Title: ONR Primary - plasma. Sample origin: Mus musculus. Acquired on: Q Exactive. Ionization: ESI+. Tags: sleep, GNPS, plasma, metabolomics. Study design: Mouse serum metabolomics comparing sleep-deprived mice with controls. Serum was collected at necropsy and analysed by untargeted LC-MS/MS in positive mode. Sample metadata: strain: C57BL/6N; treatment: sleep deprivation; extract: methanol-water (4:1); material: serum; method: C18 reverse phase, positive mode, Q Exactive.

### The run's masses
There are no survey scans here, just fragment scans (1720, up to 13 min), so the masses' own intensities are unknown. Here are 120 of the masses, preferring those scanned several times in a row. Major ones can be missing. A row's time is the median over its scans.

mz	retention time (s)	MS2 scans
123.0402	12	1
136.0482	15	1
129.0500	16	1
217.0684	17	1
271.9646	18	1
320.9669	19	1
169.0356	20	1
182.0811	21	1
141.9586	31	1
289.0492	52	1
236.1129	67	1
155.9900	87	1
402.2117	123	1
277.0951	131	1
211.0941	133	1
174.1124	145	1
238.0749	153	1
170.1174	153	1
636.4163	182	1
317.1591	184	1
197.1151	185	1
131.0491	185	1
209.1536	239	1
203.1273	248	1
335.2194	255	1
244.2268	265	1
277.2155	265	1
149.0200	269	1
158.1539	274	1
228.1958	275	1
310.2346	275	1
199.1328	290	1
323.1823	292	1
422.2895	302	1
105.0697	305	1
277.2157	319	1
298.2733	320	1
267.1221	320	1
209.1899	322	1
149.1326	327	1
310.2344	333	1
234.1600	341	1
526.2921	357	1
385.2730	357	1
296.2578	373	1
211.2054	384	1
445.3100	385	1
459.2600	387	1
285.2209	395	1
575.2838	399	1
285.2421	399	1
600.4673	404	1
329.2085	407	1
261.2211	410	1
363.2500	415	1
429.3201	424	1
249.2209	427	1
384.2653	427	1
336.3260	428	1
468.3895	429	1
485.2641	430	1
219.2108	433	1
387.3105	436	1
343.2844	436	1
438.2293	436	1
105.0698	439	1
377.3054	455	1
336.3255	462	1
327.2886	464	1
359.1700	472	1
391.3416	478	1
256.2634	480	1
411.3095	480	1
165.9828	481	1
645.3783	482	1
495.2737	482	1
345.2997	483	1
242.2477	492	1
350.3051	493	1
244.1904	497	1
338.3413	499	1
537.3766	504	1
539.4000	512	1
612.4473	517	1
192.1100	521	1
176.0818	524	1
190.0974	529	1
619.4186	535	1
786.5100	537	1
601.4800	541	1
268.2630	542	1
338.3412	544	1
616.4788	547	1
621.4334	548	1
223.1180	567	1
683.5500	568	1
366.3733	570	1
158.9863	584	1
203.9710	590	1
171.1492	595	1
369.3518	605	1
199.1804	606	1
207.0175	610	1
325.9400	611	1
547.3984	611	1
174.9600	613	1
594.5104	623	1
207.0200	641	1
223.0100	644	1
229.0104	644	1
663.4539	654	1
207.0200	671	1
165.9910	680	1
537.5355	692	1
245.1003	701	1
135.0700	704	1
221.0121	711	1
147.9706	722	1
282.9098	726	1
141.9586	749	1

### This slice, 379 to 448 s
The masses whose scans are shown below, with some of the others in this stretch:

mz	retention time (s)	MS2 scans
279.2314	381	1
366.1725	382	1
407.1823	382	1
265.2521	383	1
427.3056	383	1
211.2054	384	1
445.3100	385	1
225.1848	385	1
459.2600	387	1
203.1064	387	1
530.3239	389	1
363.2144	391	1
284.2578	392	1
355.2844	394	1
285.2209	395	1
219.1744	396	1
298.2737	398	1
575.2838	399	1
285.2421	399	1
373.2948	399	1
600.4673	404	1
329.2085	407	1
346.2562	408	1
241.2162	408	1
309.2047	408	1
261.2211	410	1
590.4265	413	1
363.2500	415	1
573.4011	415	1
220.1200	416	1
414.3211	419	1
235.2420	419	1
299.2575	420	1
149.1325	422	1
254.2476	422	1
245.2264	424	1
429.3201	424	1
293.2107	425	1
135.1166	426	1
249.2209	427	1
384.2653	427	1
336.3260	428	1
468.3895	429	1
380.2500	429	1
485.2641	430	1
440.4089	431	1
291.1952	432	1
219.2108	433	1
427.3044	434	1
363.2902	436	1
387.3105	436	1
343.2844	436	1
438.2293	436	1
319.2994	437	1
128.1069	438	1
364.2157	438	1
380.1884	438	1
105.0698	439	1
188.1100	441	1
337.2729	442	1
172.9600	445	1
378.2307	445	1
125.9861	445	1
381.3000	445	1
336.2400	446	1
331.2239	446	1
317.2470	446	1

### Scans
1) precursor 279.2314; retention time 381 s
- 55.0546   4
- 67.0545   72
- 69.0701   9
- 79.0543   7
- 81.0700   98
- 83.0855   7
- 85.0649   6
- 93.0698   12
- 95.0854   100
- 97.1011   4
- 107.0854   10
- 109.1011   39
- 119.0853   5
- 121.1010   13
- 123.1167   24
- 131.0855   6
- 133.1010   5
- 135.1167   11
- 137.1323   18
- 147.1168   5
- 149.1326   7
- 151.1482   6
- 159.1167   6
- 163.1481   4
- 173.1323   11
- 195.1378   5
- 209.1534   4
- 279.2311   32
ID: Composition C18H31O2+; not identified further. Confidence 1.00. Likely class: Fatty Acyls.
Peaks:
  55.0546 C4H7+
  67.0545 C5H7+
  69.0701 C5H9+
  79.0543 C6H7+
  81.0700 C6H9+
  83.0855 C6H11+
  85.0649 C5H9O+
  93.0698 C7H9+
  95.0854 C7H11+
  97.1011 C7H13+
  107.0854 C8H11+
  109.1011 C8H13+
  119.0853 C9H11+
  121.1010 C9H13+
  123.1167 C9H15+
  131.0855 C10H11+
  133.1010 C10H13+
  135.1167 C10H15+
  137.1323 C10H17+
  147.1168 C11H15+
  149.1326 C11H17+
  151.1482 C11H19+
  163.1481 C12H19+
  195.1378 C12H19O2+ (C6H12 lost)
  209.1534 C13H21O2+ (C5H10 lost)
  279.2311 C18H31O2+ (precursor)

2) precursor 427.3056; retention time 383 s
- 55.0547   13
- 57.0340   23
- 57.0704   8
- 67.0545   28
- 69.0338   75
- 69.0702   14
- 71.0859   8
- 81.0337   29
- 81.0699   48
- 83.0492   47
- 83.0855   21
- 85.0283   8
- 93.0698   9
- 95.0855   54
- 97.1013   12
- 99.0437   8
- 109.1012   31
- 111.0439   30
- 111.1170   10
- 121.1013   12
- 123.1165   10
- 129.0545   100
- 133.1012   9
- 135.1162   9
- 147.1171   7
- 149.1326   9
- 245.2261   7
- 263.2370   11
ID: Composition C24H43O6+; not identified further. Confidence 0.96. Likely class: Fatty Acyls.
Peaks:
  55.0547 C4H7+
  57.0340 C3H5O+
  57.0704 C4H9+
  67.0545 C5H7+
  69.0338 C4H5O+
  69.0702 C5H9+
  71.0859 C5H11+
  81.0337 C5H5O+
  81.0699 C6H9+
  83.0492 C5H7O+
  83.0855 C6H11+
  85.0283 C4H5O2+
  93.0698 C7H9+
  95.0855 C7H11+
  97.1013 C7H13+
  99.0437 C5H7O2+
  109.1012 C8H13+
  111.0439 C6H7O2+
  111.1170 C8H15+
  121.1013 C9H13+
  123.1165 C9H15+
  129.0545 C6H9O3+
  133.1012 C10H13+
  135.1162 C10H15+
  147.1171 C11H15+
  149.1326 C11H17+
  245.2261 C18H29+
  263.2370 C18H31O+
Ranked candidates:
  CCCCCC=CCC=CCCCCCCCC(=O)OC(CO)C1OCC(O)C1O as [M+H]+: 9%
  CCCCCCC(O)CC=CCCCCCCCC(=O)OC(CO)C1OCC(O)C1O as [M+H-H2O]+: 4%
  none of these: 87%

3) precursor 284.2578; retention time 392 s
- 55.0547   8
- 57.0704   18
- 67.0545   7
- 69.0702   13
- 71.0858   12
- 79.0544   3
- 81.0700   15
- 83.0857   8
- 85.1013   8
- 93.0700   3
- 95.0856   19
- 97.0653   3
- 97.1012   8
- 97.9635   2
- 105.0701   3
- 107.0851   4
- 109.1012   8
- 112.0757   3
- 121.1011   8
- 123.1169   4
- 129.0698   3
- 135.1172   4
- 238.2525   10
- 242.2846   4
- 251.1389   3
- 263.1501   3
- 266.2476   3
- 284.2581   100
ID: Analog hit: FA 16:1 | [M+H]+ | delta +29.0265 | +CH3N. Likely C17H33NO2, observed as [M+H]+. The scaffold is a hypothesis.
Peaks:
  55.0547 C4H7+
  57.0704 C4H9+
  67.0545 C5H7+
  69.0702 C5H9+
  71.0858 C5H11+
  79.0544 C6H7+
  81.0700 C6H9+
  83.0857 C6H11+
  85.1013 C6H13+
  93.0700 C7H9+
  95.0856 C7H11+
  97.0653 C6H9O+
  97.1012 C7H13+
  107.0851 C8H11+
  109.1012 C8H13+
  112.0757 C6H10NO+
  121.1011 C9H13+
  123.1169 C9H15+
  135.1172 C10H15+
  266.2476 C17H32NO+ (H2O lost)
  284.2581 C17H34NO2+ (precursor)

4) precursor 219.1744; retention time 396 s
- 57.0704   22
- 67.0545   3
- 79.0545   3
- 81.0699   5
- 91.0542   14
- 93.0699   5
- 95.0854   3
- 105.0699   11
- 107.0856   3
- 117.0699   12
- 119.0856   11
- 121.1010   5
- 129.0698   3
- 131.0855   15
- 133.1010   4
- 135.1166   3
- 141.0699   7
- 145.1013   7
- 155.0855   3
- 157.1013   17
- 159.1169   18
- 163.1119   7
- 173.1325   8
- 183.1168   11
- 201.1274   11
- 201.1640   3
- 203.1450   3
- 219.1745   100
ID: Ion C15H23O+, likely [M+H]+ of C15H22O; structure open. Confidence 0.91.
Peaks:
  57.0704 C4H9+
  67.0545 C5H7+
  79.0545 C6H7+
  81.0699 C6H9+
  91.0542 C7H7+
  93.0699 C7H9+
  95.0854 C7H11+
  105.0699 C8H9+
  107.0856 C8H11+
  117.0699 C9H9+
  119.0856 C9H11+
  121.1010 C9H13+ (C6H10O lost)
  131.0855 C10H11+ (C5H12O lost)
  133.1010 C10H13+ (C5H10O lost)
  135.1166 C10H15+ (C5H8O lost)
  145.1013 C11H13+ (C4H10O lost)
  157.1013 C12H13+
  159.1169 C12H15+ (C3H8O lost)
  163.1119 C11H15O+ (C4H8 lost)
  173.1325 C13H17+ (C2H6O lost)
  201.1640 C15H21+ (H2O lost)
  219.1745 C15H23O+ (precursor)
Ranked candidates for C15H22O [M+H]+:
  3,5-Di-tert-butylbenzaldehyde, CC(C)(C)c1cc(C=O)cc(C(C)(C)C)c1: 15%
  none of these: 85%

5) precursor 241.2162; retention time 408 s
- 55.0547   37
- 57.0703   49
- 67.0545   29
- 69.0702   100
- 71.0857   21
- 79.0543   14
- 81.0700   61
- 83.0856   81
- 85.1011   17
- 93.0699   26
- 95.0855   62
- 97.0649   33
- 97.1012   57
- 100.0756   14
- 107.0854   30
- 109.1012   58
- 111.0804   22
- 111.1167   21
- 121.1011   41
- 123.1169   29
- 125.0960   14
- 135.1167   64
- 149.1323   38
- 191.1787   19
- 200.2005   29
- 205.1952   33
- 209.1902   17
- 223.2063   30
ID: Composition C15H29O2+; not identified further. Confidence 1.00.
Peaks:
  55.0547 C4H7+
  57.0703 C4H9+
  67.0545 C5H7+
  69.0702 C5H9+
  71.0857 C5H11+
  79.0543 C6H7+
  81.0700 C6H9+
  83.0856 C6H11+
  85.1011 C6H13+
  93.0699 C7H9+
  95.0855 C7H11+
  97.0649 C6H9O+
  97.1012 C7H13+
  107.0854 C8H11+
  109.1012 C8H13+
  111.0804 C7H11O+
  111.1167 C8H15+
  121.1011 C9H13+
  123.1169 C9H15+
  125.0960 C8H13O+
  191.1787 C14H23+
  205.1952 C15H25+ (2 H2O lost)
  209.1902 C14H25O+ (CH4O lost)
  223.2063 C15H27O+ (H2O lost)

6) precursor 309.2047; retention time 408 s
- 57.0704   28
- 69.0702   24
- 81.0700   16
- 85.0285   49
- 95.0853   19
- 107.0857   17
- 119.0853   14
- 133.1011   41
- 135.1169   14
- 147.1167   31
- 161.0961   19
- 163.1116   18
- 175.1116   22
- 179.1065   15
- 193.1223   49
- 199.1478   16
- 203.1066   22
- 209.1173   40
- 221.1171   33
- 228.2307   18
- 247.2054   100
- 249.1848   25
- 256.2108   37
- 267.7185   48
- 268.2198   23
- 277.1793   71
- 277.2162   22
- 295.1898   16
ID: Ranked ion formulas (unconfirmed): C18H29O4+, score 0.19. Precursor loses CH4O to 277.1793, C2H4O2 to 249.1848. Small ions: 163.1116 C11H15O+, 147.1167 C11H15+, 135.1169 C10H15+, 133.1011 C10H13+, 119.0853 C9H11+, 107.0857 C8H11+, 95.0853 C7H11+, 85.0285 C4H5O2+, 81.0700 C6H9+, 69.0702 C5H9+, 57.0704 C4H9+.

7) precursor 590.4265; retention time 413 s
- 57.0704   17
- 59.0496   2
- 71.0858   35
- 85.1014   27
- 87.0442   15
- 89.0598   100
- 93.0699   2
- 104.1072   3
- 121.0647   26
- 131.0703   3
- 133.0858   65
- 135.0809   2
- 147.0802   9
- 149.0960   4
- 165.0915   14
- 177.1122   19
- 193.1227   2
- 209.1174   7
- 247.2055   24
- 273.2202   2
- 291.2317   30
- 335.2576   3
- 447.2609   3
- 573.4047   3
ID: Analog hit: Nonoxynol-9 | CCCCCCCCCc1ccc(OCCOCCOCCOCCOCCOCCOCCOCCOCCO)cc1 | [M+NH4]+ | delta -44.0262 | -C2H4O. Ion C31H60NO9+, neutral C31H56O9.
Peaks:
  57.0704 C4H9+
  71.0858 C5H11+
  85.1014 C6H13+
  87.0442 C4H7O2+
  93.0699 C7H9+
  121.0647 C8H9O+
  131.0703 C6H11O3+
  135.0809 C9H11O+
  147.0802 C10H11O+
  149.0960 C10H13O+
  165.0915 C10H13O2+
  193.1227 C12H17O2+
  209.1174 C12H17O3+
  247.2055 C17H27O+
  273.2202 C19H29O+
  291.2317 C19H31O2+

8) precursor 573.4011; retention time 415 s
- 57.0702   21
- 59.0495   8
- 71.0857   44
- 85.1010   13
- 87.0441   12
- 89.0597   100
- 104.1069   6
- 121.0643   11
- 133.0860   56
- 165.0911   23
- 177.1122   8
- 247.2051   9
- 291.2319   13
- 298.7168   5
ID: Appears at about the same time as scan 7, and together they fit one molecule, C31H56O9, as [M+NH4]+ there and [M+H]+ here. [M+H]+ of C31H56O9; a weak lead is CCCCCCCCCc1ccc(OCCOCCOCCOCCOCCOCCOCCOCCO)cc1 or something close to it. Confidence 0.53. Likely class: Phenol ethers.
Peaks:
  57.0702 C4H9+
  59.0495 C3H7O+
  71.0857 C5H11+
  85.1010 C6H13+
  87.0441 C4H7O2+
  121.0643 C8H9O+
  165.0911 C10H13O2+
  247.2051 C17H27O+
  291.2319 C19H31O2+
Ranked candidates for C31H56O9 [M+H]+:
  CCCCCCCCCc1ccc(OCCOCCOCCOCCOCCOCCOCCOCCO)cc1: 36%
  CCCCCCC(C)(C)c1ccc(OCCOCCOCCOCCOCCOCCOCCOCCO)cc1: 4%
  CCCCC(CCCC)c1ccc(OCCOCCOCCOCCOCCOCCOCCOCCO)cc1: 3%
  none of these: 57%

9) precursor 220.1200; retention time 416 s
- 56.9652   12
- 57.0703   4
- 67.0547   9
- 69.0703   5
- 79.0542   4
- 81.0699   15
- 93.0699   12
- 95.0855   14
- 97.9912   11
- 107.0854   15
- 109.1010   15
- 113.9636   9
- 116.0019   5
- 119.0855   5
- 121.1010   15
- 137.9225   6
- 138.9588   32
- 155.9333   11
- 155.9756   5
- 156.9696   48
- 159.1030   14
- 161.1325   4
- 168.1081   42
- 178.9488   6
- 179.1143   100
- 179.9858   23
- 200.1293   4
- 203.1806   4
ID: Small ions: 109.1010 C8H13+, 95.0855 C7H11+, 81.0699 C6H9+, 67.0547 C5H7+.

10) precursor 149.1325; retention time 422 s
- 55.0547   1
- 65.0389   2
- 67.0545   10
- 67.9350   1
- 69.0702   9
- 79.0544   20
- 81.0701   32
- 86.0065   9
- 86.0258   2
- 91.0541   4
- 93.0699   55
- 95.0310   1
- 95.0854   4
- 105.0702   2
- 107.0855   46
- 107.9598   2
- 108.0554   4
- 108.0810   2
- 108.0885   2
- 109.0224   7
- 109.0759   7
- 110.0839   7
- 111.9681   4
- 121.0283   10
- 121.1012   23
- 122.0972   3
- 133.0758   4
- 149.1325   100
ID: Composition C11H17+; not identified further. Confidence 1.00.
Peaks:
  67.0545 C5H7+ (C6H10 lost)
  69.0702 C5H9+ (C6H8 lost)
  79.0544 C6H7+ (C5H10 lost)
  81.0701 C6H9+ (C5H8 lost)
  91.0541 C7H7+ (C4H10 lost)
  93.0699 C7H9+ (C4H8 lost)
  95.0854 C7H11+ (C4H6 lost)
  107.0855 C8H11+ (C3H6 lost)
  121.1012 C9H13+ (C2H4 lost)
  149.1325 C11H17+ (precursor)

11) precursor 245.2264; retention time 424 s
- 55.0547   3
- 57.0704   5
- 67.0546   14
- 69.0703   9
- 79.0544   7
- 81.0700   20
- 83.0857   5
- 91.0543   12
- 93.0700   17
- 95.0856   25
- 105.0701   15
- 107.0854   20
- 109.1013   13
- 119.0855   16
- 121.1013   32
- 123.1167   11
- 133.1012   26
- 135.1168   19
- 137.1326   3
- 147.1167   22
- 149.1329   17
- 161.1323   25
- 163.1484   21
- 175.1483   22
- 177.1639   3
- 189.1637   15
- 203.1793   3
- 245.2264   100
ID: Composition C18H29+; not identified further. Possibly formed in the source. Confidence 1.00.
Peaks:
  55.0547 C4H7+
  57.0704 C4H9+
  67.0546 C5H7+
  69.0703 C5H9+
  79.0544 C6H7+
  81.0700 C6H9+
  83.0857 C6H11+
  91.0543 C7H7+
  93.0700 C7H9+
  95.0856 C7H11+
  105.0701 C8H9+
  107.0854 C8H11+
  109.1013 C8H13+
  119.0855 C9H11+
  121.1013 C9H13+
  123.1167 C9H15+
  133.1012 C10H13+
  135.1168 C10H15+
  137.1326 C10H17+
  147.1167 C11H15+ (C7H14 lost)
  149.1329 C11H17+ (C7H12 lost)
  161.1323 C12H17+ (C6H12 lost)
  163.1484 C12H19+ (C6H10 lost)
  175.1483 C13H19+ (C5H10 lost)
  177.1639 C13H21+ (C5H8 lost)
  189.1637 C14H21+ (C4H8 lost)
  203.1793 C15H23+ (C3H6 lost)
  245.2264 C18H29+ (precursor)

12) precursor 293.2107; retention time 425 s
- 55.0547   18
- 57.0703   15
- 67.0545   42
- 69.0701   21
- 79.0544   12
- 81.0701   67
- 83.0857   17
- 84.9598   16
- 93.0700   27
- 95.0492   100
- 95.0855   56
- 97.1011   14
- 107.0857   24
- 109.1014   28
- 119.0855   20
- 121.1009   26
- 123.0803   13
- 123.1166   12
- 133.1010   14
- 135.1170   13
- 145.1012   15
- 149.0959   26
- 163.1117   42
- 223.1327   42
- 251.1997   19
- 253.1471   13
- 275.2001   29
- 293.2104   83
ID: Composition C18H29O3+; not identified further. Confidence 0.98. Likely class: Fatty Acyls. This scan alone may not settle the call.
Peaks:
  55.0547 C4H7+
  57.0703 C4H9+
  67.0545 C5H7+
  69.0701 C5H9+
  79.0544 C6H7+
  81.0701 C6H9+
  83.0857 C6H11+
  93.0700 C7H9+
  95.0492 C6H7O+
  95.0855 C7H11+
  97.1011 C7H13+
  107.0857 C8H11+
  109.1014 C8H13+
  119.0855 C9H11+
  121.1009 C9H13+
  123.0803 C8H11O+
  123.1166 C9H15+
  133.1010 C10H13+
  135.1170 C10H15+
  145.1012 C11H13+
  149.0959 C10H13O+
  163.1117 C11H15O+
  223.1327 C13H19O3+ (C5H10 lost)
  251.1997 C16H27O2+ (C2H2O lost)
  275.2001 C18H27O2+ (H2O lost)
  293.2104 C18H29O3+ (precursor)

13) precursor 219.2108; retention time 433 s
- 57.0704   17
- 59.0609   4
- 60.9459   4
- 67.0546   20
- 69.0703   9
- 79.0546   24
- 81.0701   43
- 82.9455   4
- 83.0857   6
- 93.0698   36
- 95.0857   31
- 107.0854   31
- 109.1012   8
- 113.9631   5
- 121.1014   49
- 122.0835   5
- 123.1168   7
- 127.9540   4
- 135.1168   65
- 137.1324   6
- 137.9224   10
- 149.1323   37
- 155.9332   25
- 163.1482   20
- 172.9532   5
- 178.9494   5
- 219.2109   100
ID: Composition C16H27+; not identified further. Confidence 1.00.
Peaks:
  57.0704 C4H9+
  67.0546 C5H7+
  69.0703 C5H9+
  79.0546 C6H7+
  81.0701 C6H9+
  83.0857 C6H11+
  93.0698 C7H9+
  95.0857 C7H11+
  107.0854 C8H11+
  109.1012 C8H13+
  121.1014 C9H13+ (C7H14 lost)
  123.1168 C9H15+ (C7H12 lost)
  135.1168 C10H15+ (C6H12 lost)
  137.1324 C10H17+ (C6H10 lost)
  149.1323 C11H17+ (C5H10 lost)
  163.1482 C12H19+ (C4H8 lost)
  219.2109 C16H27+ (precursor)

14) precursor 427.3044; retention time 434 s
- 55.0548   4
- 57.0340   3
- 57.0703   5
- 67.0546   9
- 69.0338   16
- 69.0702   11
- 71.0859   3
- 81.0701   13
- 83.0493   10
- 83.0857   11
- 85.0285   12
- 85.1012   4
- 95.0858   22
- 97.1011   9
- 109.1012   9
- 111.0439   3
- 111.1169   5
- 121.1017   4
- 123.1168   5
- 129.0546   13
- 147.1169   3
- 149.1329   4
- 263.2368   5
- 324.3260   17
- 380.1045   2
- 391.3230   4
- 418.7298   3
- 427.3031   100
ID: Composition C24H43O6+; not identified further. Confidence 0.96. Likely class: Fatty Acyls.
Peaks:
  55.0548 C4H7+
  57.0340 C3H5O+
  57.0703 C4H9+
  67.0546 C5H7+
  69.0338 C4H5O+
  69.0702 C5H9+
  71.0859 C5H11+
  81.0701 C6H9+
  83.0493 C5H7O+
  83.0857 C6H11+
  85.0285 C4H5O2+
  85.1012 C6H13+
  95.0858 C7H11+
  97.1011 C7H13+
  109.1012 C8H13+
  111.0439 C6H7O2+
  111.1169 C8H15+
  121.1017 C9H13+
  123.1168 C9H15+
  129.0546 C6H9O3+
  147.1169 C11H15+
  149.1329 C11H17+
  263.2368 C18H31O+
  427.3031 C24H43O6+ (precursor)
Ranked candidates:
  CCCCCC=CCC=CCCCCCCCC(=O)OC(CO)C1OCC(O)C1O as [M+H]+: 9%
  CCCCCCC(O)CC=CCCCCCCCC(=O)OC(CO)C1OCC(O)C1O as [M+H-H2O]+: 4%
  none of these: 87%

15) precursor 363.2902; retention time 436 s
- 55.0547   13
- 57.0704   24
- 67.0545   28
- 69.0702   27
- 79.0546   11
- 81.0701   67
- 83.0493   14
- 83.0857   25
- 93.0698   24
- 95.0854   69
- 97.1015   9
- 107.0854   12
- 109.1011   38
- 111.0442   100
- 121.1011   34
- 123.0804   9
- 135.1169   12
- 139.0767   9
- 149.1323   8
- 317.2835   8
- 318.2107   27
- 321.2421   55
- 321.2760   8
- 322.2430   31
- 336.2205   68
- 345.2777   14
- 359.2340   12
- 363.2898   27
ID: Composition C23H39O3+; not identified further. Confidence 0.96.
Peaks:
  55.0547 C4H7+
  57.0704 C4H9+
  67.0545 C5H7+
  69.0702 C5H9+
  79.0546 C6H7+
  81.0701 C6H9+
  83.0493 C5H7O+
  83.0857 C6H11+
  93.0698 C7H9+
  95.0854 C7H11+
  97.1015 C7H13+
  107.0854 C8H11+
  109.1011 C8H13+
  111.0442 C6H7O2+
  121.1011 C9H13+
  123.0804 C8H11O+
  135.1169 C10H15+
  149.1323 C11H17+
  317.2835 C22H37O+ (CH2O2 lost)
  321.2421 C20H33O3+ (C3H6 lost)
  345.2777 C23H37O2+ (H2O lost)
  363.2898 C23H39O3+ (precursor)

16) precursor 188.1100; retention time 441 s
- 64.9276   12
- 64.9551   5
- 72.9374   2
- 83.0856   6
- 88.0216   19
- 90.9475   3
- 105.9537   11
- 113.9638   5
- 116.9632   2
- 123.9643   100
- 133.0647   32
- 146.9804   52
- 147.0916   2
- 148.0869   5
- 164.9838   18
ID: Small ions: 83.0856 C6H11+.

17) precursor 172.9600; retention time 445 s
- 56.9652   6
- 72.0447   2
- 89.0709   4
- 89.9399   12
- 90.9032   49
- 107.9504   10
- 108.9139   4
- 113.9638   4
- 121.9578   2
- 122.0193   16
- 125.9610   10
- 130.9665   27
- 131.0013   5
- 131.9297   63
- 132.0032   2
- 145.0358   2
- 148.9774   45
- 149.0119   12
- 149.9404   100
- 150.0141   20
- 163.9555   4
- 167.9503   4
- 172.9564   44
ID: Reads as inorganic or metal-containing ion. Confidence 0.80.

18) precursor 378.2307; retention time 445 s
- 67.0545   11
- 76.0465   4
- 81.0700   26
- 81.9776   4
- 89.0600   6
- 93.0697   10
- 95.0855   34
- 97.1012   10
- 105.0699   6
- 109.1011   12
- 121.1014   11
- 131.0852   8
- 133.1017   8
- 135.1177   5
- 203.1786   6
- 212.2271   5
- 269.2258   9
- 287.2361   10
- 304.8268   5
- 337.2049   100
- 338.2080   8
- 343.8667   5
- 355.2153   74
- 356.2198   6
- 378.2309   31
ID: Small ions: 133.1017 C10H13+, 131.0852 C10H11+, 121.1014 C9H13+, 109.1011 C8H13+, 105.0699 C8H9+, 97.1012 C7H13+, 95.0855 C7H11+, 93.0697 C7H9+, 89.0600 C4H9O2+, 81.0700 C6H9+, 67.0545 C5H7+.

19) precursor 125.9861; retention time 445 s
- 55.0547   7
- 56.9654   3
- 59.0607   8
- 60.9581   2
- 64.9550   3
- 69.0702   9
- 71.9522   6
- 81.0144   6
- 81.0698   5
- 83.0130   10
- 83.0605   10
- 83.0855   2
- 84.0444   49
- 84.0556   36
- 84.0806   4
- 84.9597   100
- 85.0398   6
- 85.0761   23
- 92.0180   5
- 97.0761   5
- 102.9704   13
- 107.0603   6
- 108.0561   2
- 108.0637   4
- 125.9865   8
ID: Not annotated.

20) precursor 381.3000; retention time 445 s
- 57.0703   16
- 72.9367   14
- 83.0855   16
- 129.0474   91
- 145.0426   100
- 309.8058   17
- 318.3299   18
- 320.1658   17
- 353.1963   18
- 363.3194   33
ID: Small ions: 83.0855 C6H11+, 57.0703 C4H9+.

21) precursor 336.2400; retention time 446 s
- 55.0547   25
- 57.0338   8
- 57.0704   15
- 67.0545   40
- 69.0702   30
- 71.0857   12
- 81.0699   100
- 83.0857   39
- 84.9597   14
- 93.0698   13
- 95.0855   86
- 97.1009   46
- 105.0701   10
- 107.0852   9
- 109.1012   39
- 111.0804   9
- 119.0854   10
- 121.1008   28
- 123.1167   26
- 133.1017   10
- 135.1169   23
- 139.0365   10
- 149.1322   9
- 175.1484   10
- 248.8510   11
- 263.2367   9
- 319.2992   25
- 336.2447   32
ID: Small ions: 149.1322 C11H17+, 135.1169 C10H15+, 133.1017 C10H13+, 123.1167 C9H15+, 121.1008 C9H13+, 119.0854 C9H11+, 111.0804 C7H11O+, 109.1012 C8H13+, 107.0852 C8H11+, 105.0701 C8H9+, 97.1009 C7H13+, 95.0855 C7H11+, 93.0698 C7H9+, 83.0857 C6H11+, 81.0699 C6H9+, 71.0857 C5H11+, 69.0702 C5H9+, 67.0545 C5H7+, 57.0704 C4H9+, 57.0338 C3H5O+, 55.0547 C4H7+.

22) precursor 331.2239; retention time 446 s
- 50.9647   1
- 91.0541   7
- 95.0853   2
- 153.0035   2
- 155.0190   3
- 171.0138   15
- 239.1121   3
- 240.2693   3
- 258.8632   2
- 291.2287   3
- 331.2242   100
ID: Ion formula probably C19H32NaO3+. This ion alone may not settle the call.

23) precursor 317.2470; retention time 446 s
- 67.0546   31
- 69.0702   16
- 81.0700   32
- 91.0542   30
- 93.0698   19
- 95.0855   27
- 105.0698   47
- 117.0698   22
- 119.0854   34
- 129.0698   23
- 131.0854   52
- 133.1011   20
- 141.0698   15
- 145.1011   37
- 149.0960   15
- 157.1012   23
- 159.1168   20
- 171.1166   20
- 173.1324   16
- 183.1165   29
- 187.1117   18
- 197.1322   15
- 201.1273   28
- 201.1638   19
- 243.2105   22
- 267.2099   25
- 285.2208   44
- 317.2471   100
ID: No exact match. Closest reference: FA 20:4;O ([M+H-H2O]+ 303.2319), shifted by +14.0157 (+CH2). That gives C21H33O2+. Probably one more CH2 (methylated form or homolog); the site is not known. The scaffold is a hypothesis.
Peaks:
  67.0546 C5H7+
  69.0702 C5H9+
  81.0700 C6H9+
  91.0542 C7H7+
  93.0698 C7H9+
  95.0855 C7H11+
  105.0698 C8H9+
  117.0698 C9H9+
  119.0854 C9H11+
  129.0698 C10H9+
  131.0854 C10H11+
  133.1011 C10H13+
  141.0698 C11H9+
  145.1011 C11H13+
  149.0960 C10H13O+
  157.1012 C12H13+
  159.1168 C12H15+
  171.1166 C13H15+
  173.1324 C13H17+
  187.1117 C13H15O+
  201.1273 C14H17O+
  201.1638 C15H21+
  243.2105 C18H27+ (C3H6O2 lost)
  267.2099 C20H27+
  285.2208 C20H29O+ (CH4O lost)
  317.2471 C21H33O2+ (precursor)

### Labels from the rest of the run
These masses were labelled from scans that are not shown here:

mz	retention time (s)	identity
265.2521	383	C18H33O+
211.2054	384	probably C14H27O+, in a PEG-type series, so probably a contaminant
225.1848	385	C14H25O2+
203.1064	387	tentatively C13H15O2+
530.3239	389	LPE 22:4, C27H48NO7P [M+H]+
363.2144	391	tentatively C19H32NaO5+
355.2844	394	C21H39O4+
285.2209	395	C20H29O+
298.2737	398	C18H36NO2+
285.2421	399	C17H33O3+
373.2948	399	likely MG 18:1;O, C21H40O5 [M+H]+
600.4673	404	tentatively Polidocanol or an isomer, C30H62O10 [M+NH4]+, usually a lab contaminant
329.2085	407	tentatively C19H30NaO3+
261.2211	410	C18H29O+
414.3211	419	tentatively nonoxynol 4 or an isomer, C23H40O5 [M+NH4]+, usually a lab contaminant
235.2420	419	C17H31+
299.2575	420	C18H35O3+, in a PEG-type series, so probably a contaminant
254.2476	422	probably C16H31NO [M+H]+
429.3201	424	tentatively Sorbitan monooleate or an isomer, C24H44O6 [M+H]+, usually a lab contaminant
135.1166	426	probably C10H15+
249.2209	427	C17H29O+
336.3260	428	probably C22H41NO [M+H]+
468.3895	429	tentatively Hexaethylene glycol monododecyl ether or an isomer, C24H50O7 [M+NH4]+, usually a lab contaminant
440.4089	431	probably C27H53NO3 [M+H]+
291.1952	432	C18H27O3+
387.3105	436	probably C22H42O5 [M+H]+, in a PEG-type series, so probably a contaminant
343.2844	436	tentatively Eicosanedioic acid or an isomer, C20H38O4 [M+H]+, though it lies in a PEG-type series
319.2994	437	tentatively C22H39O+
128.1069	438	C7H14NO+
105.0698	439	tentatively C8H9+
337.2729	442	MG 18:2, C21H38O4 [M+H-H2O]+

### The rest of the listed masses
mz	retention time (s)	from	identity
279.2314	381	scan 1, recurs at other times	C18H31O2+ (perhaps background, or a peak's tail)
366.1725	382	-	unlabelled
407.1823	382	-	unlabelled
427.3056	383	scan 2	C24H43O6+
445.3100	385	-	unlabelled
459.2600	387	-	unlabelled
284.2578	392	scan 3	probably C17H33NO2 [M+H]+
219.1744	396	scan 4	probably C15H22O [M+H]+
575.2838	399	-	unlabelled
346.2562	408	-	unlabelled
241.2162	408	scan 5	C15H29O2+
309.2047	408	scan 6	unlabelled
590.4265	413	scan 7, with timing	probably [M+NH4]+ of the molecule that gives 573.4011 (tentatively CCCCCCCCCc1ccc(OCCOCCOCCOCCOCCOCCOCCOCCO)cc1 or an isomer), usually a lab contaminant
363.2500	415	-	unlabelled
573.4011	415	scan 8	tentatively CCCCCCCCCc1ccc(OCCOCCOCCOCCOCCOCCOCCOCCO)cc1 or an isomer, C31H56O9 [M+H]+, usually a lab contaminant
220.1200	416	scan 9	unlabelled
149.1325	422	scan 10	C11H17+
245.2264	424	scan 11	C18H29+
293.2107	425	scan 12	probably C18H29O3+
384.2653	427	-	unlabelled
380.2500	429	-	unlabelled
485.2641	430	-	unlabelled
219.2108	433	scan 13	C16H27+
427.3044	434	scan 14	C24H43O6+
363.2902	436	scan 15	C23H39O3+
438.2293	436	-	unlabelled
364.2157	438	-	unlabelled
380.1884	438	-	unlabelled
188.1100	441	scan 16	unlabelled
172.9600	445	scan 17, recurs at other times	probably an inorganic or metal-containing ion (perhaps background, or a peak's tail)
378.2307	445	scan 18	unlabelled
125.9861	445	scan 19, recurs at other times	unlabelled (perhaps background, or a peak's tail)
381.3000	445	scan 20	unlabelled
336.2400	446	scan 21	unlabelled
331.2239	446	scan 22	tentatively C19H32NaO3+
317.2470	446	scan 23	C21H33O2+

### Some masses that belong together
- At 415 s, 2 masses probably come from one molecule, tentatively CCCCCCCCCc1ccc(OCCOCCOCCOCCOCCOCCOCCOCCO)cc1 or an isomer (C31H56O9), usually a lab contaminant: 573.4011 [M+H]+ and 590.4265 [M+NH4]+.